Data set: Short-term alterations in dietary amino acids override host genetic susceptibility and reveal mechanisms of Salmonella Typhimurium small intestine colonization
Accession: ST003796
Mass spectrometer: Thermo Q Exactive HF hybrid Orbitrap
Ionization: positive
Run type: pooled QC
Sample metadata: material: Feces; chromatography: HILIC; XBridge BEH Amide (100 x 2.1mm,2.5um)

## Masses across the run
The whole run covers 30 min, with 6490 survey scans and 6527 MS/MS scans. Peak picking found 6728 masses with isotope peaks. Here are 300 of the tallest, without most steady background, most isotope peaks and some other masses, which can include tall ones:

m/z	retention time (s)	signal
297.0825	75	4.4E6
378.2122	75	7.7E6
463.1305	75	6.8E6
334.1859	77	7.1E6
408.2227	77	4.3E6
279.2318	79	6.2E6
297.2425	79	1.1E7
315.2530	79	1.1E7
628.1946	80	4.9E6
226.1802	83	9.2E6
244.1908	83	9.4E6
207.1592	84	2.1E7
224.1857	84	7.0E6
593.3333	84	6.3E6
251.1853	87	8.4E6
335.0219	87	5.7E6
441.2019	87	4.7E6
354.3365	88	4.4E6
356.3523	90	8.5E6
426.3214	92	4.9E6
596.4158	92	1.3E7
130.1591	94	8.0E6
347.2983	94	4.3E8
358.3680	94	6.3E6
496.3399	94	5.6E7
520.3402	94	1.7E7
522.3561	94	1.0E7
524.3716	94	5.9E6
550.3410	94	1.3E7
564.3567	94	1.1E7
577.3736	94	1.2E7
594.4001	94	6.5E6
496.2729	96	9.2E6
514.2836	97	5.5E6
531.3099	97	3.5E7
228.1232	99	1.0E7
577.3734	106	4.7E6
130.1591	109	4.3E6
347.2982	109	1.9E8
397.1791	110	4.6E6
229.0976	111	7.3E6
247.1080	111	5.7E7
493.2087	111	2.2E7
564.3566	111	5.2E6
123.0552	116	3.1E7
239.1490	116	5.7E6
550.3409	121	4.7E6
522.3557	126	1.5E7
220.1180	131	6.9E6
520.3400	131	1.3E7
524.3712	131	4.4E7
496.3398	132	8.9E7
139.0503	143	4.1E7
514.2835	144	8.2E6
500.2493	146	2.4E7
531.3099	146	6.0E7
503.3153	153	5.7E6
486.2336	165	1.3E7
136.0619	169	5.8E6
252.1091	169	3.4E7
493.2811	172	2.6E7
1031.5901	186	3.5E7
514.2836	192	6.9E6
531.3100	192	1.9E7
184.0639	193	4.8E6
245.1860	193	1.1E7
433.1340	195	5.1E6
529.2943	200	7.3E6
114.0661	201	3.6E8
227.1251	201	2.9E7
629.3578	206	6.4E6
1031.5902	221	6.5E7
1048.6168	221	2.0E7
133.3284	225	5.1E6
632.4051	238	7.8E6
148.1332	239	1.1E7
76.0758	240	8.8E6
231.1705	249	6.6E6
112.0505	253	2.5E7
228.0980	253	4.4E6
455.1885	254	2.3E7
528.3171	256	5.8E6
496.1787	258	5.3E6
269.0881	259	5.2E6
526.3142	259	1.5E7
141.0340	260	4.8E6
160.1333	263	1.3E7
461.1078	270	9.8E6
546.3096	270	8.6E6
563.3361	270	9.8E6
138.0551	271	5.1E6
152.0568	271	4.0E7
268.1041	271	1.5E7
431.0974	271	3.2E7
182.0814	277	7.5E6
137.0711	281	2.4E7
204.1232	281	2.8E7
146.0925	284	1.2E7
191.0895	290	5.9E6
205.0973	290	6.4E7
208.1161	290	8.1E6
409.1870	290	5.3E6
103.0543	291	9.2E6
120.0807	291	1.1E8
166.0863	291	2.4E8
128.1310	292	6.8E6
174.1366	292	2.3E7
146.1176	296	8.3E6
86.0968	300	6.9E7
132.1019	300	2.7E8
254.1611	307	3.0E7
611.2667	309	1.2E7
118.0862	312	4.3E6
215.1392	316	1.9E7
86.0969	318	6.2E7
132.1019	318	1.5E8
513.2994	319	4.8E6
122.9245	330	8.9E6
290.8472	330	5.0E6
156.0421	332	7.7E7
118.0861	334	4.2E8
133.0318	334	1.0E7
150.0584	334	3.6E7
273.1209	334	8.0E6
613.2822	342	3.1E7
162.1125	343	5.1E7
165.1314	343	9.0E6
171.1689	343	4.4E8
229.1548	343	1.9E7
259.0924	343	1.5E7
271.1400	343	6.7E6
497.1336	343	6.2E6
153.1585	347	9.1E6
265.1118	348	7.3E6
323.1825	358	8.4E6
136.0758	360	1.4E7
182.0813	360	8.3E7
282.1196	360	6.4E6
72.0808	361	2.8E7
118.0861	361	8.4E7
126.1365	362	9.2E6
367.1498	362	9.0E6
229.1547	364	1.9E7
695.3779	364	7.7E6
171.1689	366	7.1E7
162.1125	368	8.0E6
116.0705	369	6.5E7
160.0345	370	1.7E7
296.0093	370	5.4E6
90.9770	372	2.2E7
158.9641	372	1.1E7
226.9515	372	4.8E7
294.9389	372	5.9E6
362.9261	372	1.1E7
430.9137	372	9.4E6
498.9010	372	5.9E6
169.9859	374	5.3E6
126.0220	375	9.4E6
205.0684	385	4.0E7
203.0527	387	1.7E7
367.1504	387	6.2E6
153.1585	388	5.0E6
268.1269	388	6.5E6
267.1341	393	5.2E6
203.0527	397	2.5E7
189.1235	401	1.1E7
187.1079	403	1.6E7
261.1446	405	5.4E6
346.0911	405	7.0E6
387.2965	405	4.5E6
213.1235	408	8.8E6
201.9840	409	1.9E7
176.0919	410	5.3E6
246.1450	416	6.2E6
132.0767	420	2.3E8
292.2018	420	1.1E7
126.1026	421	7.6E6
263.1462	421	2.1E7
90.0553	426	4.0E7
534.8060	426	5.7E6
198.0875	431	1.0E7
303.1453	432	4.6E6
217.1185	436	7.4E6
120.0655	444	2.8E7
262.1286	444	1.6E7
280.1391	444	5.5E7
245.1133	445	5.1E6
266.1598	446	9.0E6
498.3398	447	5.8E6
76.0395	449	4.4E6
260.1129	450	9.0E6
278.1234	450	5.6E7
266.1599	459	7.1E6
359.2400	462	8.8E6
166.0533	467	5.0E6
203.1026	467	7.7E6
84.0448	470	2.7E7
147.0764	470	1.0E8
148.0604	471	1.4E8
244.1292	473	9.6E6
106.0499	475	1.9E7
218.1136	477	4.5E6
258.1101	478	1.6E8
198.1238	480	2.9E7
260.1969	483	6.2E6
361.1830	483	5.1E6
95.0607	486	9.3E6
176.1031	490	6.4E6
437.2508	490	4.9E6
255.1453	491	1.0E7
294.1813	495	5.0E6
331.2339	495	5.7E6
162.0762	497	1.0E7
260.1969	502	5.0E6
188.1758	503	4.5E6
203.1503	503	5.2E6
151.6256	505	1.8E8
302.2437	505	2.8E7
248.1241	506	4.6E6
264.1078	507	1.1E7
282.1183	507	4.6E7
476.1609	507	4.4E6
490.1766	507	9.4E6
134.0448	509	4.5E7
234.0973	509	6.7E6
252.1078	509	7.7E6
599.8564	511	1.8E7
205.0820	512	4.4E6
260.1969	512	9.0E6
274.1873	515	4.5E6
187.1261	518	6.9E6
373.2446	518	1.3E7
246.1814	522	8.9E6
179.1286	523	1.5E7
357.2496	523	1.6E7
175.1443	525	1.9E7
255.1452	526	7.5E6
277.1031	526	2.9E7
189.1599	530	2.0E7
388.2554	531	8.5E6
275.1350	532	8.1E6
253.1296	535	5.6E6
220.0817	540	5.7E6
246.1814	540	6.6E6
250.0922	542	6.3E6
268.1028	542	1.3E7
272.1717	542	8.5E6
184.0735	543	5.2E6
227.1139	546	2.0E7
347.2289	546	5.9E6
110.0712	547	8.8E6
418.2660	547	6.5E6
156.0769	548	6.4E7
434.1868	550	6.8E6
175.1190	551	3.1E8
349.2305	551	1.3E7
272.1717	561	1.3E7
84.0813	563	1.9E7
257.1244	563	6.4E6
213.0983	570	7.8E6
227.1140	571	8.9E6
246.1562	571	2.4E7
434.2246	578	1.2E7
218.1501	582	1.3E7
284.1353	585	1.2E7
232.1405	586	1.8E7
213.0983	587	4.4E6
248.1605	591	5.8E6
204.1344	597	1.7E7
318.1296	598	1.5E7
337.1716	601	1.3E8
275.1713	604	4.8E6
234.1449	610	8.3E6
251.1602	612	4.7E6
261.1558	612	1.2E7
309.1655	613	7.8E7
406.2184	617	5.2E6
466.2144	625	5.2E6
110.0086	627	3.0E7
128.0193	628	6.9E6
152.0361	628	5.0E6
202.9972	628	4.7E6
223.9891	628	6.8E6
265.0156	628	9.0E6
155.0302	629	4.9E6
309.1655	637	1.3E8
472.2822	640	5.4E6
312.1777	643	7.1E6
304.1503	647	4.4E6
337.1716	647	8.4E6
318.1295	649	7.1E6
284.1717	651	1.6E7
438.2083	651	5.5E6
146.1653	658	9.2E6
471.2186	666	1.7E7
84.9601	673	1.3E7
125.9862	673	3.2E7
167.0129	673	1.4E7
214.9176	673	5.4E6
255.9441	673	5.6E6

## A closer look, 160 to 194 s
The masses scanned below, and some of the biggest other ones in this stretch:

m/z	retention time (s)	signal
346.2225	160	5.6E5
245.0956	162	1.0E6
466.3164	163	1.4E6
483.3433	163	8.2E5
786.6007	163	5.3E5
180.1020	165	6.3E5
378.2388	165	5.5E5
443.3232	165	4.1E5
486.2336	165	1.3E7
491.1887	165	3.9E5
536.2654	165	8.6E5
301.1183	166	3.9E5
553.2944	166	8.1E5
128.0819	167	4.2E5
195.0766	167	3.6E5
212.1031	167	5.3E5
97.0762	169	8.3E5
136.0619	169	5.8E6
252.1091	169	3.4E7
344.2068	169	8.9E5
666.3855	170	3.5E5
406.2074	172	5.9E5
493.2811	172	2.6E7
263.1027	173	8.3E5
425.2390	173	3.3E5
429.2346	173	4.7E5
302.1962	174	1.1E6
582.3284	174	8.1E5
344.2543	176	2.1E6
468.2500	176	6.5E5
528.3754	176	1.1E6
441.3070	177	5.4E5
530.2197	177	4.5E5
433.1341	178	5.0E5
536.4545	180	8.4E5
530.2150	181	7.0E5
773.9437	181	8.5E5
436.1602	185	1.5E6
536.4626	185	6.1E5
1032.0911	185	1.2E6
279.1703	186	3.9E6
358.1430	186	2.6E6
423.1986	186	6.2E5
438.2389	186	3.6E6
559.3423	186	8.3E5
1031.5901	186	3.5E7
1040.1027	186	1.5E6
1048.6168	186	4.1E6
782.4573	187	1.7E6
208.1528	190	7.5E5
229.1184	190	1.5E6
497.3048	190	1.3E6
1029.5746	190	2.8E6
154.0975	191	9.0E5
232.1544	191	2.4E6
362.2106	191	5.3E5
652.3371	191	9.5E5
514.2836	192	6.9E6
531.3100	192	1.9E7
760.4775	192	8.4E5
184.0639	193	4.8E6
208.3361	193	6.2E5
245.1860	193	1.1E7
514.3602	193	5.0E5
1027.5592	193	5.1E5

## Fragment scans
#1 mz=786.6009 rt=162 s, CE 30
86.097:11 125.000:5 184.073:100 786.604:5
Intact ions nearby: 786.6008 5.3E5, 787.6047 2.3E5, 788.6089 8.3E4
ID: Ion formula C44H85NO8P+; adduct and structure open. Class: Glycerophospholipids.
Peaks:
- 86.097: C5H12N+
- 125.000: C2H6O4P+
- 184.073: C5H15NO4P+
- 786.604: precursor

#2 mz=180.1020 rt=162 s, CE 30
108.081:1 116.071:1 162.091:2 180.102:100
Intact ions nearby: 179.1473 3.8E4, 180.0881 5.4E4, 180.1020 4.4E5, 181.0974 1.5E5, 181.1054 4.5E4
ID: Ion formula C10H14NO2+; adduct and structure open.
Peaks:
- 108.081: C7H10N+ (C3H4O2 lost)
- 116.071: C5H10NO2+ (C5H4 lost)
- 162.091: C10H12NO+ (H2O lost)
- 180.102: precursor

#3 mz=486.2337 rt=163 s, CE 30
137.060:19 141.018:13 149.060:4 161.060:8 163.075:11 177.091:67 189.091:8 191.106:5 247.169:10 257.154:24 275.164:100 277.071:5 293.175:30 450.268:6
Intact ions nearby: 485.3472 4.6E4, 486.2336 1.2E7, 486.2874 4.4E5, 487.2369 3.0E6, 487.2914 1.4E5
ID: C23H36NO10+; most likely C23H32O10 as [M+NH4]+. No structure assigned.
Peaks:
- 137.060: C8H9O2+
- 141.018: C6H5O4+
- 149.060: C9H9O2+
- 161.060: C10H9O2+
- 163.075: C10H11O2+
- 177.091: C11H13O2+
- 189.091: C12H13O2+
- 191.106: C12H15O2+
- 247.169: C16H23O2+
- 257.154: C17H21O2+
- 275.164: C17H23O3+
- 293.175: C17H25O4+

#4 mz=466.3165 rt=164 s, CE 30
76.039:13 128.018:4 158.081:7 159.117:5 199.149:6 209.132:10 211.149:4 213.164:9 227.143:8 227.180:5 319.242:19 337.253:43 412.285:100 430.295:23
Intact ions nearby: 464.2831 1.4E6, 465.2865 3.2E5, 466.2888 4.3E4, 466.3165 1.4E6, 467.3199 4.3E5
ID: Putatively glycocholic acid (C26H43NO6, [M+H]+): CC(CCC(O)=NCC(=O)O)C1CCC2C3C(O)CC4CC(O)CCC4(C)C3CC(O)C12C.
Peaks:
- 76.039: C2H6NO2+
- 158.081: C7H12NO3+ (*C(C)CCC(O)=NCC(=O)O)
- 159.117: C12H15+
- 199.149: C15H19+
- 209.132: C16H17+
- 211.149: C16H19+
- 213.164: C16H21+
- 227.143: C16H19O+
- 227.180: C17H23+
- 319.242: C24H31+
- 337.253: C24H33O+
- 412.285: C26H38NO3+ (3 H2O lost)
- 430.295: C26H40NO4+ (2 H2O lost)

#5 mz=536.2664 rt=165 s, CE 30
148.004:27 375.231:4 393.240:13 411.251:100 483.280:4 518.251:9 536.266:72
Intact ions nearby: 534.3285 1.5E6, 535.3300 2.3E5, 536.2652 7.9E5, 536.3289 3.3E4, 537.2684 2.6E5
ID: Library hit: O=S(=O)(O)CCNC(=O)CCC(C)C1CCC2C3C(O)CC4CC(=O)CCC4(C)C3CC(O)C12C; C26H43NO7S; [M+Na]+.
Peaks:
- 411.251: C24H36NaO4+
- 536.266: precursor

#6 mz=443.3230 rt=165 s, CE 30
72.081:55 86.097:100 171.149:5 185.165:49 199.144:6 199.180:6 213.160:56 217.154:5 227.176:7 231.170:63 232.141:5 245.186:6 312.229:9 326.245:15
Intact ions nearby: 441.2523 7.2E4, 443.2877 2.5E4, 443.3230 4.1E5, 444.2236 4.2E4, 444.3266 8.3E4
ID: C22H43N4O5+; most likely C22H42N4O5 as [M+H]+. No structure assigned. Class: Polypeptides.
Possible structures for C22H42N4O5 [M+H]+ (probability):
- CC(C)CC(NC(=O)C(NC(=O)C(CC(C)C)NC(=O)C(N)C(C)C)C(C)C)C(=O)O (11%)
- not listed (89%)
Peaks:
- 72.081: C4H10N+
- 86.097: C5H12N+
- 171.149: C9H19N2O+
- 185.165: C10H21N2O+
- 199.144: C10H19N2O2+
- 199.180: C11H23N2O+
- 213.160: C11H21N2O2+
- 217.154: C10H21N2O3+
- 227.176: C12H23N2O2+
- 231.170: C11H23N2O3+
- 245.186: C12H25N2O3+
- 312.229: C16H30N3O3+
- 326.245: C17H32N3O3+

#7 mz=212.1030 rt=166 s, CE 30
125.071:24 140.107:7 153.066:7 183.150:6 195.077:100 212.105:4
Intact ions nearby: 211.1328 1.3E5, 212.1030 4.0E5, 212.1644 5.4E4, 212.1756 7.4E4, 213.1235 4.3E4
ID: C9H14N3O3+; most likely C9H13N3O3 as [M+H]+. No structure assigned. Class: Carboxylic acids and derivatives.
Possible structures for C9H13N3O3 [M+H]+ (probability):
- NC(=O)CC1NC(=O)C2CCCN2C1=O (in silico) (21%)
- not listed (79%)
Peaks:
- 125.071: C6H9N2O+ (C3H5NO2 lost)
- 140.107: C8H14NO+ (CN2O2 lost)
- 153.066: C7H9N2O2+ (C2H5NO lost)
- 195.077: C9H11N2O3+ (NH3 lost)
- 212.105: precursor

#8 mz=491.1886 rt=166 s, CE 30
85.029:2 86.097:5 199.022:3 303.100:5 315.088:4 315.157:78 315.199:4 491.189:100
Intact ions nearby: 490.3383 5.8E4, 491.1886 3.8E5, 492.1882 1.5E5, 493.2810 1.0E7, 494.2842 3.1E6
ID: Comes out with scan 3, and together they fit one molecule, C23H32O10, as [M+NH4]+ there and [M+Na]+ here. That would make the ion C23H32NaO10+.
Peaks:
- 199.022: C6H8NaO6+
- 315.157: C17H24NaO4+
- 491.189: precursor

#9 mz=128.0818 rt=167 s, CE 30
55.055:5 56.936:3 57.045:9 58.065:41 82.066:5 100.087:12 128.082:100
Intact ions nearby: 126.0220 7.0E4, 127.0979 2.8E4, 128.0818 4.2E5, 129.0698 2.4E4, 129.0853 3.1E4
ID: C5H10N3O+; most likely C5H9N3O as [M+H]+. No structure assigned.
Possible structures for C5H9N3O [M+H]+ (probability):
- 2-imino-1,5-dimethylimidazolidin-4-one, CC1C(=O)NC(=N)N1C (44%)
- 2-imino-1,3-dimethylimidazolidin-4-one, CN1CC(=O)N(C)C1=N (15%)
- not listed (41%)
Peaks:
- 55.055: C4H7+ (CH3N3O lost)
- 57.045: C2H5N2+ (C3H5NO lost)
- 58.065: C3H8N+ (C2H2N2O lost)
- 100.087: C4H10N3+ (CO lost)
- 128.082: precursor

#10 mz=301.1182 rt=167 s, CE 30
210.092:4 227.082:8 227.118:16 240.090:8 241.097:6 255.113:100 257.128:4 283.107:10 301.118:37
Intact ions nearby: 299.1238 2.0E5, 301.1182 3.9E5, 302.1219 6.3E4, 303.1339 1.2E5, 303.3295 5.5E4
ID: C16H17N2O4+; most likely C16H16N2O4 as [M+H]+. No structure assigned.
Possible structures for C16H16N2O4 [M+H]+ (probability):
- C=CC1=C(C)C(=CC2=C(C)C(=CCC(=O)O)C(=O)N2)NC1=O (in silico) (5%)
- C=CC1=C(C)C(=O)NC1=CC1=C(C)C(=CCC(=O)O)C(=O)N1 (in silico) (5%)
- not listed (90%)
Peaks:
- 210.092: C14H12NO+ (C2H5NO3 lost)
- 227.082: C13H11N2O2+ (C3H6O2 lost)
- 227.118: C14H15N2O+ (C2H2O3 lost)
- 241.097: C14H13N2O2+ (C2H4O2 lost)
- 255.113: C15H15N2O2+ (CH2O2 lost)
- 257.128: C15H17N2O2+ (CO2 lost)
- 283.107: C16H15N2O3+ (H2O lost)
- 301.118: precursor

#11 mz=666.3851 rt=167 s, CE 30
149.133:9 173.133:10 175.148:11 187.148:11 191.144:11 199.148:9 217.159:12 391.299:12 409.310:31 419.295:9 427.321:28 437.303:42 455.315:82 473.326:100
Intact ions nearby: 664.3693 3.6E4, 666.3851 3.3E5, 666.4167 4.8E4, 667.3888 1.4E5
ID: C35H56NO11+; most likely C35H52O11 as [M+NH4]+. No structure assigned.
Peaks:
- 149.133: C11H17+
- 173.133: C13H17+
- 175.148: C13H19+
- 187.148: C14H19+
- 191.144: C13H19O+
- 199.148: C15H19+
- 217.159: C15H21O+
- 409.310: C28H41O2+
- 427.321: C28H43O3+
- 455.315: C29H43O4+
- 473.326: C29H45O5+

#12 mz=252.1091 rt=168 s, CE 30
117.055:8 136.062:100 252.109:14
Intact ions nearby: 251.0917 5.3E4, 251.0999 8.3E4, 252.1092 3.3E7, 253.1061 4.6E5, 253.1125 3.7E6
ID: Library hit: Deoxyadenosine; C10H13N5O3; [M+H]+; Nc1ncnc2c1ncn2C1CC(O)C(CO)O1. (Purine nucleosides).
Peaks:
- 117.055: C5H9O3+ (*C1CC(O)C(CO)O1)
- 136.062: C5H6N5+ protonated adenine
- 252.109: precursor

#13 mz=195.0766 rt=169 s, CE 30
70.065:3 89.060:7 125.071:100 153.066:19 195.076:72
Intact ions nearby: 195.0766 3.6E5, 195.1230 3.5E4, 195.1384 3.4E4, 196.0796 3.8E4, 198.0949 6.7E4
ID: Comes out with scan 7, and the two masses fit one molecule, C9H13N3O3, as [M+H]+ there and [M+H-NH3]+ here. That would make the ion C9H11N2O3+.
Peaks:
- 125.071: C6H9N2O+ (C3H2O2 lost)
- 153.066: C7H9N2O2+ (C2H2O lost)
- 195.076: precursor

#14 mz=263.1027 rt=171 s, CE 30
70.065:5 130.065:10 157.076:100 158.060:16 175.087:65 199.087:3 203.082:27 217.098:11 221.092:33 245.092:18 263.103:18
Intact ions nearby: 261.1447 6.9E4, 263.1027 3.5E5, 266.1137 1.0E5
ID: C13H15N2O4+; most likely C13H14N2O4 as [M+H]+. No structure assigned. Class: Indoles and derivatives.
Possible structures for C13H14N2O4 [M+H]+ (probability):
- CC(=O)N1C(C(=O)O)CC2(O)c3ccccc3NC12 (40%)
- 2-acetamido-3-(2-oxo-1,3-dihydroindol-3-yl)propanoic acid, CC(=O)NC(CC1C(=O)Nc2ccccc21)C(=O)O (16%)
- not listed (44%)
Peaks:
- 70.065: C4H8N+
- 130.065: C9H8N+
- 157.076: C10H9N2+
- 158.060: C10H8NO+
- 175.087: C10H11N2O+ (C3H4O3 lost)
- 203.082: C11H11N2O2+ (C2H4O2 lost)
- 217.098: C12H13N2O2+ (CH2O2 lost)
- 221.092: C11H13N2O3+ (C2H2O lost)
- 245.092: C13H13N2O3+ (H2O lost)
- 263.103: precursor

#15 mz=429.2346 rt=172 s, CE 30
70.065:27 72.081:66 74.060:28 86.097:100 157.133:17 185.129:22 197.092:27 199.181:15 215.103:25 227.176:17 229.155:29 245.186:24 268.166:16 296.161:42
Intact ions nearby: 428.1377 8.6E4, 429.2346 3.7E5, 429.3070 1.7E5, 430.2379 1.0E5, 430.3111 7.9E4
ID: C19H33N4O7+; most likely C19H32N4O7 as [M+H]+. No structure assigned.
Possible structures for C19H32N4O7 [M+H]+ (probability):
- CC(=O)NC(C)C(=O)NC(C(=O)NC(C(=O)N1CCCC1C(=O)O)C(C)C)C(C)O (in silico) (12%)
- not listed (88%)
Peaks:
- 70.065: C4H8N+
- 72.081: C4H10N+
- 74.060: C3H8NO+
- 86.097: C5H12N+
- 157.133: C8H17N2O+
- 185.129: C9H17N2O2+
- 197.092: C9H13N2O3+
- 199.181: C11H23N2O+
- 215.103: C9H15N2O4+
- 227.176: C12H23N2O2+
- 229.155: C11H21N2O3+
- 245.186: C12H25N2O3+
- 268.166: C13H22N3O3+
- 296.161: C14H22N3O4+

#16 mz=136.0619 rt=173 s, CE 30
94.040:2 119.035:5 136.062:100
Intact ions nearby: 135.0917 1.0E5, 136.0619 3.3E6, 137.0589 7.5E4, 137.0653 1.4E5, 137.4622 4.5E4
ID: Appears at about the same time as scan 12, whose fragments include this mass, so it may be a piece broken off in the ion source. From this scan alone: Ion formula C5H6N5+; adduct and structure open.
Peaks:
- 94.040: C4H4N3+ (CH2N2 lost)
- 119.035: C5H3N4+ (NH3 lost)
- 136.062: precursor

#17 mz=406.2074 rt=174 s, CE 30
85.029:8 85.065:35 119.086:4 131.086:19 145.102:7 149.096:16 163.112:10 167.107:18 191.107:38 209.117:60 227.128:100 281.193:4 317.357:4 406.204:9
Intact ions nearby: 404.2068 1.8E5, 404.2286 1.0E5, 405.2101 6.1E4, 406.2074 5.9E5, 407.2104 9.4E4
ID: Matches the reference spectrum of 12:4+3O fatty acyl hexoside. Formula C18H28O9, ion [M+NH4]+, structure O=C(O)CC1CCC(=O)C1CC=CCCOC1OC(CO)C(O)C(O)C1O. No standard was run, so an isomer is possible. Class: Lipids and lipid-like molecules / Fatty Acyls.
Peaks:
- 85.029: C4H5O2+
- 85.065: C5H9O+
- 131.086: C10H11+
- 145.102: C11H13+
- 149.096: C10H13O+
- 163.112: C11H15O+
- 167.107: C10H15O2+
- 191.107: C12H15O2+
- 209.117: C12H17O3+
- 227.128: C12H19O4+
- 406.204: precursor

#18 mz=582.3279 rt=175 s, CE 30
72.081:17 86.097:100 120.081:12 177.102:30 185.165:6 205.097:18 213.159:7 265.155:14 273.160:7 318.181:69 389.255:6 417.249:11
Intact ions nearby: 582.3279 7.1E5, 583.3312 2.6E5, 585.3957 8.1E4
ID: C31H44N5O6+; most likely C31H43N5O6 as [M+H]+. No structure assigned.
Possible structures for C31H43N5O6 [M+H]+ (probability):
- CCC(C)C(NC(=O)C(Cc1ccccc1)NC(=O)CN)C(=O)NC(C(=O)NC(Cc1ccccc1)C(=O)O)C(C)C (in silico) (20%)
- not listed (80%)
Peaks:
- 72.081: C4H10N+
- 86.097: C5H12N+
- 120.081: C8H10N+
- 177.102: C10H13N2O+
- 185.165: C10H21N2O+
- 205.097: C11H13N2O2+
- 213.159: C11H21N2O2+
- 265.155: C14H21N2O3+
- 273.160: C16H21N2O2+
- 318.181: C17H24N3O3+
- 389.255: C21H33N4O3+
- 417.249: C22H33N4O4+

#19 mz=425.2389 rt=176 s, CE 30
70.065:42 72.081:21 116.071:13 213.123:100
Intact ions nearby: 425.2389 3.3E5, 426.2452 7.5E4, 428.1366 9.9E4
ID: Ion formula C20H33N4O6+; adduct and structure open. Class: Polypeptides.
Peaks:
- 70.065: C4H8N+
- 72.081: C4H10N+
- 116.071: C5H10NO2+
- 213.123: C10H17N2O3+

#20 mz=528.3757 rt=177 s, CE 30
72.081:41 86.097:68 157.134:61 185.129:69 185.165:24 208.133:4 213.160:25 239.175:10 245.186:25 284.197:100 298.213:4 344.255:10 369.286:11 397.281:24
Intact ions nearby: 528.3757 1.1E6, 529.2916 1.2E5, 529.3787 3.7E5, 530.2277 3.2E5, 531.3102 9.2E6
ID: C26H50N5O6+; most likely C26H49N5O6 as [M+H]+. No structure assigned. Class: Carboxylic acids and derivatives.
Peaks:
- 72.081: C4H10N+
- 86.097: C5H12N+
- 157.134: C8H17N2O+
- 185.129: C9H17N2O2+
- 185.165: C10H21N2O+
- 208.133: C12H18NO2+
- 213.160: C11H21N2O2+
- 239.175: C13H23N2O2+
- 245.186: C12H25N2O3+
- 284.197: C14H26N3O3+
- 344.255: C17H34N3O4+
- 369.286: C19H37N4O3+
- 397.281: C20H37N4O4+

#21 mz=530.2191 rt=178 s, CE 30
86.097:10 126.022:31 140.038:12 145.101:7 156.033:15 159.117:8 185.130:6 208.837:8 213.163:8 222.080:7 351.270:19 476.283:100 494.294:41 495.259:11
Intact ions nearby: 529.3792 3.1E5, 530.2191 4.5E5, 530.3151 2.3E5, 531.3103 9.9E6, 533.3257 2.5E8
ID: Fragments with one fitting formula: 159.117 C12H15+, 145.101 C11H13+.

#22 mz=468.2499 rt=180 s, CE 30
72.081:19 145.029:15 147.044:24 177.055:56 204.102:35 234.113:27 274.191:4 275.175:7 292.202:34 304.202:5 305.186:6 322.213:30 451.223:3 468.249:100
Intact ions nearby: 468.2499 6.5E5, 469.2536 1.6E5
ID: [M+H]+ of C26H33N3O5; a weak lead is COc1cc(C=CC(=O)NCCCCNCCCNC(=O)C=Cc2ccc(O)cc2)ccc1O or something close to it.
Possible structures for C26H33N3O5 [M+H]+ (probability):
- COc1cc(C=CC(=O)NCCCCNCCCNC(=O)C=Cc2ccc(O)cc2)ccc1O (4%)
- COc1cc(C=CC(=O)NCCCN(CCCCN)C(=O)C=Cc2ccc(O)cc2)ccc1O (4%)
- COc1cc(C=CC(=O)NCCCNCCCCNC(=O)C=Cc2ccc(O)cc2)ccc1O (3%)
- COc1cc(C=CC(=O)N(CCCCN)CCCNC(=O)C=Cc2ccc(O)cc2)ccc1O (3%)
- not listed (86%)
Peaks:
- 72.081: C4H10N+
- 145.029: C9H5O2+
- 147.044: C9H7O2+
- 177.055: C10H9O3+
- 204.102: C12H14NO2+
- 234.113: C13H16NO3+
- 274.191: C16H24N3O+
- 275.175: C16H23N2O2+
- 292.202: C16H26N3O2+
- 304.202: C17H26N3O2+
- 305.186: C17H25N2O3+
- 322.213: C17H28N3O3+
- 451.223: C26H31N2O5+ (NH3 lost)
- 468.249: precursor

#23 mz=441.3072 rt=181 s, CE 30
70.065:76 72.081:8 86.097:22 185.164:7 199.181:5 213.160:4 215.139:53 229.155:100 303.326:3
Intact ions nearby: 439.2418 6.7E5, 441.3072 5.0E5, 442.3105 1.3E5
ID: C22H41N4O5+; most likely C22H40N4O5 as [M+H]+. No structure assigned. Class: Polypeptides.
Possible structures for C22H40N4O5 [M+H]+ (probability):
- CCC(C)C(NC(=O)C(N)CC(C)C)C(=O)N1CCCC1C(=O)NC(C(=O)O)C(C)C (in silico) (4%)
- CC(C)CC(N)C(=O)NC(CC(C)C)C(=O)N1CCCC1C(=O)NC(C(=O)O)C(C)C (in silico) (3%)
- CCC(C)C(N)C(=O)NC(C(=O)N1CCCC1C(=O)NC(C(=O)O)C(C)C)C(C)CC (in silico) (3%)
- not listed (90%)
Peaks:
- 70.065: C4H8N+
- 72.081: C4H10N+
- 86.097: C5H12N+
- 185.164: C10H21N2O+
- 199.181: C11H23N2O+
- 215.139: C10H19N2O3+
- 229.155: C11H21N2O3+

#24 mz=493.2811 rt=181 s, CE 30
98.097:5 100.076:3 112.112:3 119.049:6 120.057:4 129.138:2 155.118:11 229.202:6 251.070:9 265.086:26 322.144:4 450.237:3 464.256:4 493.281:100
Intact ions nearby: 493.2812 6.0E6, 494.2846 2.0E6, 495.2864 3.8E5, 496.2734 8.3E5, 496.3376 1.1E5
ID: [M+H]+ of C28H36N4O4; a weak lead is O=C1C2c3cc(ccc3OC2c2ccc(O)cc2)C2CC(O)=NCCCN1CCCCNCCCN2 or something close to it. Class: 2-arylbenzofuran flavonoids.
Possible structures for C28H36N4O4 [M+H]+ (probability):
- O=C1C2c3cc(ccc3OC2c2ccc(O)cc2)C2CC(O)=NCCCN1CCCCNCCCN2 (35%)
- O=C1CC2NCCCNCCCCN(CCCN1)C(=O)C=Cc1ccc(O)c(c1)Oc1ccc2cc1 (12%)
- O=C1CC2NCCCNCCCCN(CCCN1)C(=O)C1c3c(cccc32)OC1c1ccc(O)cc1 (11%)
- O=C1CC2NCCCCNCCCN(CCCN1)C(=O)C1c3cc2ccc3OC1c1ccc(O)cc1 (6%)
- not listed (36%)
Peaks:
- 98.097: C6H12N+
- 100.076: C5H10NO+
- 112.112: C7H14N+
- 119.049: C8H7O+
- 120.057: C8H8O+•
- 129.138: C7H17N2+
- 155.118: C8H15N2O+
- 229.202: C11H25N4O+
- 251.070: C16H11O3+
- 265.086: C17H13O3+
- 322.144: C20H20NO3+
- 464.256: C27H34N3O4+ (CH3N lost)
- 493.281: precursor

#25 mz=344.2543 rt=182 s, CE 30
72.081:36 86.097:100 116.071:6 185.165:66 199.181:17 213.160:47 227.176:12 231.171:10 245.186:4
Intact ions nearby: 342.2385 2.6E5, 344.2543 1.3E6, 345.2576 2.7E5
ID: C17H34N3O4+; most likely C17H33N3O4 as [M+H]+. No structure assigned. Class: Polypeptides.
Possible structures for C17H33N3O4 [M+H]+ (probability):
- Val-Ile-Ile, CCC(C)C(NC(=O)C(NC(=O)C(N)C(C)C)C(C)CC)C(=O)O (6%)
- Val-Ile-Leu, CCC(C)C(NC(=O)C(N)C(C)C)C(=O)NC(CC(C)C)C(=O)O (4%)
- Val-Leu-Ile, CCC(C)C(NC(=O)C(CC(C)C)NC(=O)C(N)C(C)C)C(=O)O (3%)
- not listed (87%)
Peaks:
- 72.081: C4H10N+
- 86.097: C5H12N+
- 116.071: C5H10NO2+
- 185.165: C10H21N2O+
- 199.181: C11H23N2O+
- 213.160: C11H21N2O2+
- 227.176: C12H23N2O2+
- 231.171: C11H23N2O3+

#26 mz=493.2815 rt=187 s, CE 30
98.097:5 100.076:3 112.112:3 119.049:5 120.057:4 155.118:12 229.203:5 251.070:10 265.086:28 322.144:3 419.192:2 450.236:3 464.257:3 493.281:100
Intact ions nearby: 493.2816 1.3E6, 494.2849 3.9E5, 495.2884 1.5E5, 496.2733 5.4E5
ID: [M+H]+ of C28H36N4O4; a weak lead is O=C1C2c3cc(ccc3OC2c2ccc(O)cc2)C2CC(O)=NCCCN1CCCCNCCCN2 or something close to it. Class: 2-arylbenzofuran flavonoids.
Possible structures for C28H36N4O4 [M+H]+ (probability):
- O=C1C2c3cc(ccc3OC2c2ccc(O)cc2)C2CC(O)=NCCCN1CCCCNCCCN2 (35%)
- O=C1CC2NCCCNCCCCN(CCCN1)C(=O)C=Cc1ccc(O)c(c1)Oc1ccc2cc1 (12%)
- O=C1CC2NCCCNCCCCN(CCCN1)C(=O)C1c3c(cccc32)OC1c1ccc(O)cc1 (11%)
- O=C1CC2NCCCCNCCCN(CCCN1)C(=O)C1c3cc2ccc3OC1c1ccc(O)cc1 (6%)
- not listed (36%)
Peaks:
- 98.097: C6H12N+
- 100.076: C5H10NO+
- 112.112: C7H14N+
- 119.049: C8H7O+
- 120.057: C8H8O+•
- 155.118: C8H15N2O+
- 229.203: C11H25N4O+
- 251.070: C16H11O3+
- 265.086: C17H13O3+
- 322.144: C20H20NO3+
- 493.281: precursor

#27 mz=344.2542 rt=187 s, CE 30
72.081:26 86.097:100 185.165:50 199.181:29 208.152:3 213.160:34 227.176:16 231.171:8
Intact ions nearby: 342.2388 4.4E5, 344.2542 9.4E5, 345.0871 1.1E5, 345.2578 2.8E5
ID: [M+H]+ of C17H33N3O4; a weak lead is Val-Leu-Ile, CCC(C)C(NC(=O)C(CC(C)C)NC(=O)C(N)C(C)C)C(=O)O or something close to it. Class: Polypeptides.
Peaks:
- 72.081: C4H10N+
- 86.097: C5H12N+
- 185.165: C10H21N2O+
- 199.181: C11H23N2O+
- 213.160: C11H21N2O2+
- 227.176: C12H23N2O2+
- 231.171: C11H23N2O3+

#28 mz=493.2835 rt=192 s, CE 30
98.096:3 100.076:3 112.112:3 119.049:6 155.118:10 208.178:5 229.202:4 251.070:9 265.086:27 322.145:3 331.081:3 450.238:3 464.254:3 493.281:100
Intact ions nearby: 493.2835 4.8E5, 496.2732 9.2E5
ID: Fragments with one fitting formula: 155.118 C8H15N2O+, 112.112 C7H14N+, 100.076 C5H10NO+, 98.096 C6H12N+.

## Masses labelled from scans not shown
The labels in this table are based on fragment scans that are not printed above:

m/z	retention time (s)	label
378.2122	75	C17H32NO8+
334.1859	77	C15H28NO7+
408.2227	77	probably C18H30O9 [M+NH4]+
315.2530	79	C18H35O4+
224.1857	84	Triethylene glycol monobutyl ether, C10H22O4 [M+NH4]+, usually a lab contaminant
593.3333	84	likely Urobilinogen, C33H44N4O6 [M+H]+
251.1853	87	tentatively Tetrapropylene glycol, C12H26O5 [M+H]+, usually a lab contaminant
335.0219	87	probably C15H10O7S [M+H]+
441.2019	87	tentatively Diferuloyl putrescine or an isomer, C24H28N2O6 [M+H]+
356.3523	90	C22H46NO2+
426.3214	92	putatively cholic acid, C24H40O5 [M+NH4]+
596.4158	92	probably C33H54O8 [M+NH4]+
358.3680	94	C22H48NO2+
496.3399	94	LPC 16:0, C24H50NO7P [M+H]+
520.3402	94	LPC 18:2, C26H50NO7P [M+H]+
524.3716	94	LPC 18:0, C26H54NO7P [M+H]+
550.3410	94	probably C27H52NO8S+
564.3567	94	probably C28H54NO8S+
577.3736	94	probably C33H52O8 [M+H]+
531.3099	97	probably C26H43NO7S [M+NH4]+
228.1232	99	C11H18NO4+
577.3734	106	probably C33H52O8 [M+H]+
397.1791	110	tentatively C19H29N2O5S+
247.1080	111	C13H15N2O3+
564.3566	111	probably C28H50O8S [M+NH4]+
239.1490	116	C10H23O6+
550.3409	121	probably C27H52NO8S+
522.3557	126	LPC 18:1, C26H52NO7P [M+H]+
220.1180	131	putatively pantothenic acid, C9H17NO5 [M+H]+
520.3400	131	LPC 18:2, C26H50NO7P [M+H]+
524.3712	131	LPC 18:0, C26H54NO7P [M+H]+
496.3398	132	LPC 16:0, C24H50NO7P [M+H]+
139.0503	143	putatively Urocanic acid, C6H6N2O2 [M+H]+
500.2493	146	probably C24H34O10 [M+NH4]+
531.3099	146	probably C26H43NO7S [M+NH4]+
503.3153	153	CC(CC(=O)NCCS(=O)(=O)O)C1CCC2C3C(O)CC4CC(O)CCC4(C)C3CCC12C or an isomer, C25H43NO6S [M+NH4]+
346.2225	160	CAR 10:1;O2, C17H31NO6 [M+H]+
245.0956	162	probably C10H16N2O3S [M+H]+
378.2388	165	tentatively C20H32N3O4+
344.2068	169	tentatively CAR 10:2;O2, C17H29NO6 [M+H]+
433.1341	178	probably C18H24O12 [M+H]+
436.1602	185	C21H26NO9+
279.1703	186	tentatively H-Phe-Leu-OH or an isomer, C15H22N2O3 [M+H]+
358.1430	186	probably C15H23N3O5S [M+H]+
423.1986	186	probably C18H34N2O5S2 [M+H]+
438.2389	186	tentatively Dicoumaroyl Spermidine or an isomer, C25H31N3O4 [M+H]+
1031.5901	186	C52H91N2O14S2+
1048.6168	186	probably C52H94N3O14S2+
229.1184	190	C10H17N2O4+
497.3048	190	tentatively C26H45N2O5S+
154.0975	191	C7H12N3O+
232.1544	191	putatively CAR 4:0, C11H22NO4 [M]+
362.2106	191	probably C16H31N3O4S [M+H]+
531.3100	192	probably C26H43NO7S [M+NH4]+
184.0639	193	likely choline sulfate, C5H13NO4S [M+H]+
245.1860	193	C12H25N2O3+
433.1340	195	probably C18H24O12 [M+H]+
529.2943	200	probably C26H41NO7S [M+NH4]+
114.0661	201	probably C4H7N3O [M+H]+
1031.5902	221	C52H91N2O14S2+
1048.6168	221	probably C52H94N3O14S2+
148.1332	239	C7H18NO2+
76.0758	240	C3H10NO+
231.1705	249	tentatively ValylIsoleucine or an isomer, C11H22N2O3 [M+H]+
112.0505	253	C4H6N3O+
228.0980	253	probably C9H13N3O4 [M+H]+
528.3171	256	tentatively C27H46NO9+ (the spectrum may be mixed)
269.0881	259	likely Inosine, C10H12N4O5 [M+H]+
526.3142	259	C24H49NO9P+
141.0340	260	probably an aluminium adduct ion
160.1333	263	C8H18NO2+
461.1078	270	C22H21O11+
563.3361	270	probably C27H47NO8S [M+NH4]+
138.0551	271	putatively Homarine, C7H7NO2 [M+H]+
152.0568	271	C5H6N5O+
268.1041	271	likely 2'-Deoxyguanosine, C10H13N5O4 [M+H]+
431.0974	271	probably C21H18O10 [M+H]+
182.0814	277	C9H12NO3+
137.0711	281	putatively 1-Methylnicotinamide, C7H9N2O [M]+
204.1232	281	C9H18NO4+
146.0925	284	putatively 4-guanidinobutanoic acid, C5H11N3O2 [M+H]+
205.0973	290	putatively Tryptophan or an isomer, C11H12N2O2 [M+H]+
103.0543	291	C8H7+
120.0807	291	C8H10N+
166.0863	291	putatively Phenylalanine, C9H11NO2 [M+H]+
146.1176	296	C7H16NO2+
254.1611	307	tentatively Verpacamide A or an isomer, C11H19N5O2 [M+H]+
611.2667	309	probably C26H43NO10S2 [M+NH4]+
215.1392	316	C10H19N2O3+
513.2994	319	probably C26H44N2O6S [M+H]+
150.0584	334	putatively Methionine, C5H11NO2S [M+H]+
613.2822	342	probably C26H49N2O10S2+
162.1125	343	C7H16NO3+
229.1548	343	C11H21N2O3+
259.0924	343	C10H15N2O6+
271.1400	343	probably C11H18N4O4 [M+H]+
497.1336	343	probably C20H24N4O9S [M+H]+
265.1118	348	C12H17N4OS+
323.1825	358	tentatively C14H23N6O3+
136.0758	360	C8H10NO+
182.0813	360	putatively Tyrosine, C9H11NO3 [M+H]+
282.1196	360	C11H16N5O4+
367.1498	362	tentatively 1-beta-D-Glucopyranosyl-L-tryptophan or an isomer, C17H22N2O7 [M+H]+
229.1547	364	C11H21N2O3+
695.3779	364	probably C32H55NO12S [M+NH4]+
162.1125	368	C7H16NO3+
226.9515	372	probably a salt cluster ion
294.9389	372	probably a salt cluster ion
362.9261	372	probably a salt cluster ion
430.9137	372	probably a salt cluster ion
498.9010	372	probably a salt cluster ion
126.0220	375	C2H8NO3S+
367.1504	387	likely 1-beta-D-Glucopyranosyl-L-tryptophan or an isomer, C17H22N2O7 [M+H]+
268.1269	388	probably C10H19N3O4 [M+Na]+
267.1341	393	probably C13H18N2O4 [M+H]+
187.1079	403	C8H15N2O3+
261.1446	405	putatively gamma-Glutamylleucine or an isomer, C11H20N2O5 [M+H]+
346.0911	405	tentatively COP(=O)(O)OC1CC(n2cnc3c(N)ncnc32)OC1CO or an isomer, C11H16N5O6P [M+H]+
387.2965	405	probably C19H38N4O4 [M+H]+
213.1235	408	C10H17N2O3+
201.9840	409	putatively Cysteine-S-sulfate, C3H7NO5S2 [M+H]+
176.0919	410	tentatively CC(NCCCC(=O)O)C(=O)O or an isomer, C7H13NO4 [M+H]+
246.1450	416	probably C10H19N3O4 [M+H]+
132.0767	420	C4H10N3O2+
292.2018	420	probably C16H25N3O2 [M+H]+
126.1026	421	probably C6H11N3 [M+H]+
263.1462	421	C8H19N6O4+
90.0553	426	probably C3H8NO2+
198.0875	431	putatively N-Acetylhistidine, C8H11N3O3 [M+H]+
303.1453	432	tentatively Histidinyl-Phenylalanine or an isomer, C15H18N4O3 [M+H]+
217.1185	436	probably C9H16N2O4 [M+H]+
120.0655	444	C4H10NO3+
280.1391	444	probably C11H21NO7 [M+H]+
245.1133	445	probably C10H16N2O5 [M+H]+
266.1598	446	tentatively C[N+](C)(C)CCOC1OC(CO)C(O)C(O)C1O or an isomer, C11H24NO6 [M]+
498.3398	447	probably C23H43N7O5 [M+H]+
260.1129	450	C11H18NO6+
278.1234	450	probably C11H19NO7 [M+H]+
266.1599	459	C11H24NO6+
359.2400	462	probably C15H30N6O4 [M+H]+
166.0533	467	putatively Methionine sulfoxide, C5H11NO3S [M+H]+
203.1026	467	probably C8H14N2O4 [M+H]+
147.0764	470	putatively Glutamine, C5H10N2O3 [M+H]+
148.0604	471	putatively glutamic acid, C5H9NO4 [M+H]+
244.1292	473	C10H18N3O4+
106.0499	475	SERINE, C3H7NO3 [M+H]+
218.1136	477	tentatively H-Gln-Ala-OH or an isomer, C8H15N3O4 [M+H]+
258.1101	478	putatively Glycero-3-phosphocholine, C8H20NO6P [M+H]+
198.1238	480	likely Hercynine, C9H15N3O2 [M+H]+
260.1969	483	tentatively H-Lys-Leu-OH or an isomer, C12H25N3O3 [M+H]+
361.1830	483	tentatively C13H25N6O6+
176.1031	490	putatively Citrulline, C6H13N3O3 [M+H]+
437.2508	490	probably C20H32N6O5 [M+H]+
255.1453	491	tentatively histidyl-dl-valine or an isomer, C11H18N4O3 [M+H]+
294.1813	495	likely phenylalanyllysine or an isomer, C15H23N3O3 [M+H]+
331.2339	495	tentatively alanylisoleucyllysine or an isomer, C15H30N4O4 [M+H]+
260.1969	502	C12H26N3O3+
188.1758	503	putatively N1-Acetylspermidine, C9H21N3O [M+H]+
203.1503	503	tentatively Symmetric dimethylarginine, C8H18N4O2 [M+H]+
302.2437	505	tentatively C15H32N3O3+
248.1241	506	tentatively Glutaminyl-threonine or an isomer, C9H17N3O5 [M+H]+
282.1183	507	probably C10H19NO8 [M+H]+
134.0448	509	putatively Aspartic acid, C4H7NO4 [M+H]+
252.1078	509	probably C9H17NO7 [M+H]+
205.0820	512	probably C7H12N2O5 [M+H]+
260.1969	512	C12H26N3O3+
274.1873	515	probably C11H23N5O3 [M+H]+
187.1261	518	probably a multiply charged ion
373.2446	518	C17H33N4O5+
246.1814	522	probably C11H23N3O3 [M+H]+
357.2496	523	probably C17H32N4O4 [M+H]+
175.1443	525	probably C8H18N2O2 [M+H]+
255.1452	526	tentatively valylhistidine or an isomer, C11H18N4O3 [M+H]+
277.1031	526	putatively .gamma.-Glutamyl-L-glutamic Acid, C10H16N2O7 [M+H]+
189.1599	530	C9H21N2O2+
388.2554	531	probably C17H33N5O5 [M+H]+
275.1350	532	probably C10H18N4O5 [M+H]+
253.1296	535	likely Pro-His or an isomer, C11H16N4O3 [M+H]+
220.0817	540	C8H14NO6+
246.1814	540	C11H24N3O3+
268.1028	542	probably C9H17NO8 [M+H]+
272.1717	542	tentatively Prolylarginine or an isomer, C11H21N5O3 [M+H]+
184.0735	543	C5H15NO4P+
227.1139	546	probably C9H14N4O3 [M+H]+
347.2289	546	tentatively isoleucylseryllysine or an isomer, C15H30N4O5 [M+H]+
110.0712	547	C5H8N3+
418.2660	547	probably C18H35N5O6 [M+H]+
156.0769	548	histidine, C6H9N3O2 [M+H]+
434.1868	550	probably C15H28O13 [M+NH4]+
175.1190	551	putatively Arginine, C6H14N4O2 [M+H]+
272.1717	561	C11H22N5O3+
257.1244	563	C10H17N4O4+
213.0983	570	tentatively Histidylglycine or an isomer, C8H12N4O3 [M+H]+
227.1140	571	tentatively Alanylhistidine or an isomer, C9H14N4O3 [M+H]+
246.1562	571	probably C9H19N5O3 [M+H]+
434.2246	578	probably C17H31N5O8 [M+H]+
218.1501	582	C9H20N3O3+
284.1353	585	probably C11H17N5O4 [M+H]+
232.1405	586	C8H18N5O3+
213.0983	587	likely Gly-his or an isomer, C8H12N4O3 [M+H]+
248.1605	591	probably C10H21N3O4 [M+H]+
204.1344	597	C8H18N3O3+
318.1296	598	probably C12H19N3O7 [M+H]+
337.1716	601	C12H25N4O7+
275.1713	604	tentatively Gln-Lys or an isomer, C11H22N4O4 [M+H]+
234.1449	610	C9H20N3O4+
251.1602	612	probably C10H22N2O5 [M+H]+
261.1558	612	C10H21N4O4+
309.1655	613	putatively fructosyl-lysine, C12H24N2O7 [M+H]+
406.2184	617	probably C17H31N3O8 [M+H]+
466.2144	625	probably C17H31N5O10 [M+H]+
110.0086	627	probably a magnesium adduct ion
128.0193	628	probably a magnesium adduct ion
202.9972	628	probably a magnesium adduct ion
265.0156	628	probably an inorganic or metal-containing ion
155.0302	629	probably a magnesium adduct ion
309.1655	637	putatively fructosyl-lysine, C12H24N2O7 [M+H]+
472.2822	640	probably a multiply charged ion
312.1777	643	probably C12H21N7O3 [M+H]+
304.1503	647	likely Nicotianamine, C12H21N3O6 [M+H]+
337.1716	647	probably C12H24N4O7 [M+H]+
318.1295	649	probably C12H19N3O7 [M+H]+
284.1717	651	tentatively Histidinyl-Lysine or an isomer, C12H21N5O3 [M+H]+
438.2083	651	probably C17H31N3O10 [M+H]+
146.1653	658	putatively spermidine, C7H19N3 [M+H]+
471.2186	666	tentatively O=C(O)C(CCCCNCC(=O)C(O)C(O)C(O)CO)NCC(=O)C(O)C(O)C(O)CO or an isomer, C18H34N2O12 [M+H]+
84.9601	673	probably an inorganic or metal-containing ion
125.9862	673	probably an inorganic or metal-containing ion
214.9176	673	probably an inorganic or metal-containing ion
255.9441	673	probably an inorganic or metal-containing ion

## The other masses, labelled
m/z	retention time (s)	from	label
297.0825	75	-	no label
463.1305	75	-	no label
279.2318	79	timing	probably [M+H-2H2O]+ of the molecule that gives 315.2530 (C18H34O4)
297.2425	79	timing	probably [M+H-H2O]+ of the molecule that gives 315.2530 (C18H34O4)
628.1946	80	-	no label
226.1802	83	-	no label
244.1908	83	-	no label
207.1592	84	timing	probably [M+H]+ of the molecule that gives 224.1857 (Triethylene glycol monobutyl ether), usually a lab contaminant
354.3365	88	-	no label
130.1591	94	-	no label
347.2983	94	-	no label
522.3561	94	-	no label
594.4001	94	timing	probably [M+NH4]+ of the molecule that gives 577.3736 (C33H52O8)
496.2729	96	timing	probably [M+H-H2O]+ of the molecule that gives 531.3099 (C26H43NO7S)
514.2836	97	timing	probably [M+H]+ of the molecule that gives 531.3099 (C26H43NO7S)
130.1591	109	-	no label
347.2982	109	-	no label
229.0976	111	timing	probably [M+H-H2O]+ of the molecule that gives 247.1080 (C13H14N2O3)
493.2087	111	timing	probably [2M+H]+ of the molecule that gives 247.1080 (C13H14N2O3)
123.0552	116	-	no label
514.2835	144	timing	probably [M+H]+ of the molecule that gives 531.3099 (C26H43NO7S)
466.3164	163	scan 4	putatively glycocholic acid, C26H43NO6 [M+H]+
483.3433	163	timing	probably [M+NH4]+ of the molecule that gives 466.3164 (putatively glycocholic acid)
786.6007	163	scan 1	C44H85NO8P+
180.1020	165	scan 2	C10H14NO2+
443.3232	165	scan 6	probably C22H42N4O5 [M+H]+
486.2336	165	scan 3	probably C23H32O10 [M+NH4]+
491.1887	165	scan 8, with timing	probably [M+Na]+ of the molecule that gives 486.2336 (C23H32O10)
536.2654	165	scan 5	putatively CC(CCC(=O)NCCS(=O)(=O)O)C1CCC2C3C(O)CC4CC(=O)CCC4(C)C3CC(O)C12C, C26H43NO7S [M+Na]+
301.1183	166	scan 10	probably C16H16N2O4 [M+H]+
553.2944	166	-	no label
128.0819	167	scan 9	probably C5H9N3O [M+H]+
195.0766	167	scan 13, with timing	probably [M+H-NH3]+ of the molecule that gives 212.1031 (C9H13N3O3)
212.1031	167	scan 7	probably C9H13N3O3 [M+H]+
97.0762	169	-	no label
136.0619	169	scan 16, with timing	C5H6N5+, probably an in-source fragment of the molecule that gives 252.1091 (putatively Deoxyadenosine)
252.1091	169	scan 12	putatively Deoxyadenosine, C10H13N5O3 [M+H]+
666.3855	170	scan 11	probably C35H52O11 [M+NH4]+
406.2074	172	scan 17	putatively 12:4+3O fatty acyl hexoside or an isomer, C18H28O9 [M+NH4]+
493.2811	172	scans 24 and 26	tentatively O=C1C2c3cc(ccc3OC2c2ccc(O)cc2)C2CC(O)=NCCCN1CCCCNCCCN2 or an isomer, C28H36N4O4 [M+H]+
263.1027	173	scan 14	probably C13H14N2O4 [M+H]+
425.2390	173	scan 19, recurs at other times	C20H33N4O6+ (perhaps background, or a peak's tail)
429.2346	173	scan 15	probably C19H32N4O7 [M+H]+
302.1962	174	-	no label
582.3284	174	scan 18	probably C31H43N5O6 [M+H]+
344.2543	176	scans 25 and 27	tentatively Val-Leu-Ile or an isomer, C17H33N3O4 [M+H]+
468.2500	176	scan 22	tentatively COc1cc(C=CC(=O)NCCCCNCCCNC(=O)C=Cc2ccc(O)cc2)ccc1O or an isomer, C26H33N3O5 [M+H]+
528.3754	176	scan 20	probably C26H49N5O6 [M+H]+
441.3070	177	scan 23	probably C22H40N4O5 [M+H]+
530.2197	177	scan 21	no label
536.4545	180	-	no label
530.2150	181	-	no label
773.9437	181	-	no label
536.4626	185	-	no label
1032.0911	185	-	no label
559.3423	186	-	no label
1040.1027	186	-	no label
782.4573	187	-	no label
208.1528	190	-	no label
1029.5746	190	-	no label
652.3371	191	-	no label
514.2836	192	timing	probably [M+H]+ of the molecule that gives 531.3100 (C26H43NO7S)
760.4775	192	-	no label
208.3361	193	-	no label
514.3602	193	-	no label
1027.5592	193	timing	probably [2M+H]+ of the molecule that gives 531.3100 (C26H43NO7S)
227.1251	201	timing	probably [2M+H]+ of the molecule that gives 114.0661 (C4H7N3O)
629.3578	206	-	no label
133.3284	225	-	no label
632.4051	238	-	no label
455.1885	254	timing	probably [2M+H]+ of the molecule that gives 228.0980 (C9H13N3O4)
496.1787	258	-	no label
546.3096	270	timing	probably [M+H]+ of the molecule that gives 563.3361 (C27H47NO8S)
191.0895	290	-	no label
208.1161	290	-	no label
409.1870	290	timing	probably [2M+H]+ of the molecule that gives 205.0973 (putatively Tryptophan or an isomer)
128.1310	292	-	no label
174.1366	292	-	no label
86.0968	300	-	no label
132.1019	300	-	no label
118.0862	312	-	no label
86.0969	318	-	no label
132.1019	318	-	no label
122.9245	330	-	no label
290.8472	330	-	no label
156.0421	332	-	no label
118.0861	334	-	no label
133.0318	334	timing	probably [M+H-NH3]+ of the molecule that gives 150.0584 (putatively Methionine)
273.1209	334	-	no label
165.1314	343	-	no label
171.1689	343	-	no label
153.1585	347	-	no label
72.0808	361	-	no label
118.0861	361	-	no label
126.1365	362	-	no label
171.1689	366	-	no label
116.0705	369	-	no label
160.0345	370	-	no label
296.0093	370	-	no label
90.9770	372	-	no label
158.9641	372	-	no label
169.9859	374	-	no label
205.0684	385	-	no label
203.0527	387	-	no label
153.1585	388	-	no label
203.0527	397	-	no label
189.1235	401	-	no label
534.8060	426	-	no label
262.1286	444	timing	probably [M+H-H2O]+ of the molecule that gives 280.1391 (C11H21NO7)
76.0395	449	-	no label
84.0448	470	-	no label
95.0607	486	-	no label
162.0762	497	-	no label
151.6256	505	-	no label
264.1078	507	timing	probably [M+H-H2O]+ of the molecule that gives 282.1183 (C10H19NO8)
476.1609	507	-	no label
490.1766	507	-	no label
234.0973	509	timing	probably [M+H-H2O]+ of the molecule that gives 252.1078 (C9H17NO7)
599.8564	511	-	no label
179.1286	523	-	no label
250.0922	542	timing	probably [M+H-H2O]+ of the molecule that gives 268.1028 (C9H17NO8)
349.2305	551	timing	probably [2M+H]+ of the molecule that gives 175.1190 (putatively Arginine)
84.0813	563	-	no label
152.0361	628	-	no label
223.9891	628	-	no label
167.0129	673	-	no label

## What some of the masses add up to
- At 79 s, 3 masses probably come from one molecule, C18H34O4: 315.2530 [M+H]+, 297.2425 [M+H-H2O]+ and 279.2318 [M+H-2H2O]+.
- At 84 s, 2 masses probably come from one molecule, Triethylene glycol monobutyl ether (C10H22O4), usually a lab contaminant: 224.1857 [M+NH4]+ and 207.1592 [M+H]+.
- At 94 s, 2 masses probably come from one molecule, C33H52O8: 577.3736 [M+H]+ and 594.4001 [M+NH4]+.
- At 97 s, 3 masses probably come from one molecule, C26H43NO7S: 531.3099 [M+NH4]+, 514.2836 [M+H]+ and 496.2729 [M+H-H2O]+.
- At 111 s, 3 masses probably come from one molecule, C13H14N2O3: 247.1080 [M+H]+, 229.0976 [M+H-H2O]+ and 493.2087 [2M+H]+.
- At 146 s, 2 masses probably come from one molecule, C26H43NO7S: 531.3099 [M+NH4]+ and 514.2835 [M+H]+.
- At 163 s, 2 masses probably come from one molecule, putatively glycocholic acid (C26H43NO6): 466.3164 [M+H]+ and 483.3433 [M+NH4]+.
- At 165 s, 2 masses probably come from one molecule, C23H32O10: 486.2336 [M+NH4]+ and 491.1887 [M+Na]+.
- At 167 s, 2 masses probably come from one molecule, C9H13N3O3: 212.1031 [M+H]+ and 195.0766 [M+H-NH3]+.
- At 169 s, 2 masses probably come from one molecule, putatively Deoxyadenosine (C10H13N5O3): 252.1091 [M+H]+ and 136.0619 fragment.
- At 192 s, 3 masses probably come from one molecule, C26H43NO7S: 531.3100 [M+NH4]+, 514.2836 [M+H]+ and 1027.5592 [2M+H]+.
- At 201 s, 2 masses probably come from one molecule, C4H7N3O: 114.0661 [M+H]+ and 227.1251 [2M+H]+.
- At 253 s, 2 masses probably come from one molecule, C9H13N3O4: 228.0980 [M+H]+ and 455.1885 [2M+H]+.
- At 270 s, 2 masses probably come from one molecule, C27H47NO8S: 563.3361 [M+NH4]+ and 546.3096 [M+H]+.
- At 290 s, 2 masses probably come from one molecule, putatively Tryptophan or an isomer (C11H12N2O2): 205.0973 [M+H]+ and 409.1870 [2M+H]+.
- At 334 s, 2 masses probably come from one molecule, putatively Methionine (C5H11NO2S): 150.0584 [M+H]+ and 133.0318 [M+H-NH3]+.
- At 444 s, 2 masses probably come from one molecule, C11H21NO7: 280.1391 [M+H]+ and 262.1286 [M+H-H2O]+.
- At 507 s, 2 masses probably come from one molecule, C10H19NO8: 282.1183 [M+H]+ and 264.1078 [M+H-H2O]+.
- At 509 s, 2 masses probably come from one molecule, C9H17NO7: 252.1078 [M+H]+ and 234.0973 [M+H-H2O]+.
- At 542 s, 2 masses probably come from one molecule, C9H17NO8: 268.1028 [M+H]+ and 250.0922 [M+H-H2O]+.
- At 551 s, 2 masses probably come from one molecule, putatively Arginine (C6H14N4O2): 175.1190 [M+H]+ and 349.2305 [2M+H]+.